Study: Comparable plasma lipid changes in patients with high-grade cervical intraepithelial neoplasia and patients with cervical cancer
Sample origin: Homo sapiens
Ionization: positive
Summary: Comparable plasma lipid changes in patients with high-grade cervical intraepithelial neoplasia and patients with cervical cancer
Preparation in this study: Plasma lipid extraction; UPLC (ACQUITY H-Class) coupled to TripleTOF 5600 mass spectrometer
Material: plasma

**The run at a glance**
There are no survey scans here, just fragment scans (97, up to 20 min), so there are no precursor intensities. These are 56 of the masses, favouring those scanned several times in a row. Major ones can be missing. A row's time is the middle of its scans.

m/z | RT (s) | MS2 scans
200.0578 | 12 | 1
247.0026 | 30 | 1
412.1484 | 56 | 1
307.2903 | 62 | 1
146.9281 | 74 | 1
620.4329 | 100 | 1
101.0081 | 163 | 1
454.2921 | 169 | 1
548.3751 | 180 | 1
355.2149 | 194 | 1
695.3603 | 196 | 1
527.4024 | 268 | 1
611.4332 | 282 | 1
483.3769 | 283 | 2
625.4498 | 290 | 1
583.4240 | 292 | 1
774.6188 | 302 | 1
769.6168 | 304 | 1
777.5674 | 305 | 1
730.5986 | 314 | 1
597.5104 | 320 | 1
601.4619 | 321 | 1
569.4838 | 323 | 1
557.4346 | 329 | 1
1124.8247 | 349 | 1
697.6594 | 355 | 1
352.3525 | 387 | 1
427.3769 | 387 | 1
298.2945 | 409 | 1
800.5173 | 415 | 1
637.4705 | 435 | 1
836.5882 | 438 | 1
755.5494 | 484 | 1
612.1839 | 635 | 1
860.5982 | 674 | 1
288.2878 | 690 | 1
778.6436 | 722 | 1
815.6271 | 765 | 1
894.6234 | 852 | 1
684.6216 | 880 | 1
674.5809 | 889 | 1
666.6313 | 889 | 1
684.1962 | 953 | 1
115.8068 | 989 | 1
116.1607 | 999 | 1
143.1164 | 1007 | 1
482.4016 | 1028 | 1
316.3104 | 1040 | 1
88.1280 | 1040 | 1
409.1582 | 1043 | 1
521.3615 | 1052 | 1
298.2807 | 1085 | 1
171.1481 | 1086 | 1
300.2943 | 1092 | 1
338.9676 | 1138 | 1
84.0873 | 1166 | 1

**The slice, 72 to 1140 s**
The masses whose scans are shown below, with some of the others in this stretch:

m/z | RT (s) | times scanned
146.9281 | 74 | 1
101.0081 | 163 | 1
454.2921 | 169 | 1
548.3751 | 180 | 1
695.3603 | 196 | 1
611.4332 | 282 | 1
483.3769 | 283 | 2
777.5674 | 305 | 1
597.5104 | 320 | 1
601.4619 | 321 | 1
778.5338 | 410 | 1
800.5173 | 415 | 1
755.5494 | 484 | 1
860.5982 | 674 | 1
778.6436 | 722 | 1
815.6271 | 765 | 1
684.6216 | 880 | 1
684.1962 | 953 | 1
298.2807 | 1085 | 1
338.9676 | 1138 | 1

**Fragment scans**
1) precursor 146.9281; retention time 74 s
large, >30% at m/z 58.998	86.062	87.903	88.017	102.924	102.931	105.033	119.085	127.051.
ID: Reads as inorganic or metal-containing ion. Confidence 0.65.

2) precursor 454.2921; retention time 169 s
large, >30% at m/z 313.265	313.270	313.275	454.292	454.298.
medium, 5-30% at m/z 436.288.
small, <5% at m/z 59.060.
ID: Ion formula probably C21H45NO7P+. This ion alone may not settle the call. Confidence 0.53.
Peak formulas, by exact mass:
- 313.275: C19H37O3+
- 454.292: C21H45NO7P+ (precursor)
- 454.298: C21H45NO7P+ (precursor)

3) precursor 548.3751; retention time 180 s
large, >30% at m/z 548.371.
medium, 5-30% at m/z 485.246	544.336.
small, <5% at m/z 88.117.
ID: Ion formula probably C28H55NO7P+. This scan alone may not settle the call.

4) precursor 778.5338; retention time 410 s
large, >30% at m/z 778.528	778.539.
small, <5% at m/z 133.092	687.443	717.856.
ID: Ion formula probably C44H77NO8P+. This scan alone may not settle the call.

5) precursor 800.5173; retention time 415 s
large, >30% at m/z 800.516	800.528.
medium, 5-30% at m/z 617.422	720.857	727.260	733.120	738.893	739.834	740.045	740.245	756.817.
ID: Ion formula probably C44H76NNaO8P+. This ion alone may not settle the call.

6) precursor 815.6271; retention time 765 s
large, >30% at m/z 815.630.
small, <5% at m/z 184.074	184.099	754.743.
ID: Ion formula probably C45H88N2O8P+.
Peak formulas, by exact mass:
- 184.074: C5H15NO4P+
- 815.630: C45H88N2O8P+ (precursor)

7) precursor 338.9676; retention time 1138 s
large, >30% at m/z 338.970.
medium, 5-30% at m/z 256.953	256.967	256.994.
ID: Reads as inorganic or metal-containing ion. Confidence 0.65.

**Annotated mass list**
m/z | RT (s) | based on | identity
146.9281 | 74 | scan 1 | probably an inorganic or metal-containing ion
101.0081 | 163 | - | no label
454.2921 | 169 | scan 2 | tentatively C21H45NO7P+
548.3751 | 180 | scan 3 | tentatively C28H55NO7P+
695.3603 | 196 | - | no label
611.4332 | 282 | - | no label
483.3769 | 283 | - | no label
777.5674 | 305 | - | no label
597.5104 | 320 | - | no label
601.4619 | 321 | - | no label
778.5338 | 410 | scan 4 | tentatively C44H77NO8P+
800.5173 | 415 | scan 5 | tentatively C44H76NNaO8P+
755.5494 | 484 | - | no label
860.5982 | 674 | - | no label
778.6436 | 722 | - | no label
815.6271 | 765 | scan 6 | tentatively C45H88N2O8P+
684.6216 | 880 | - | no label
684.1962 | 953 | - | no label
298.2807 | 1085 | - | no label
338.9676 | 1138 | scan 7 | probably an inorganic or metal-containing ion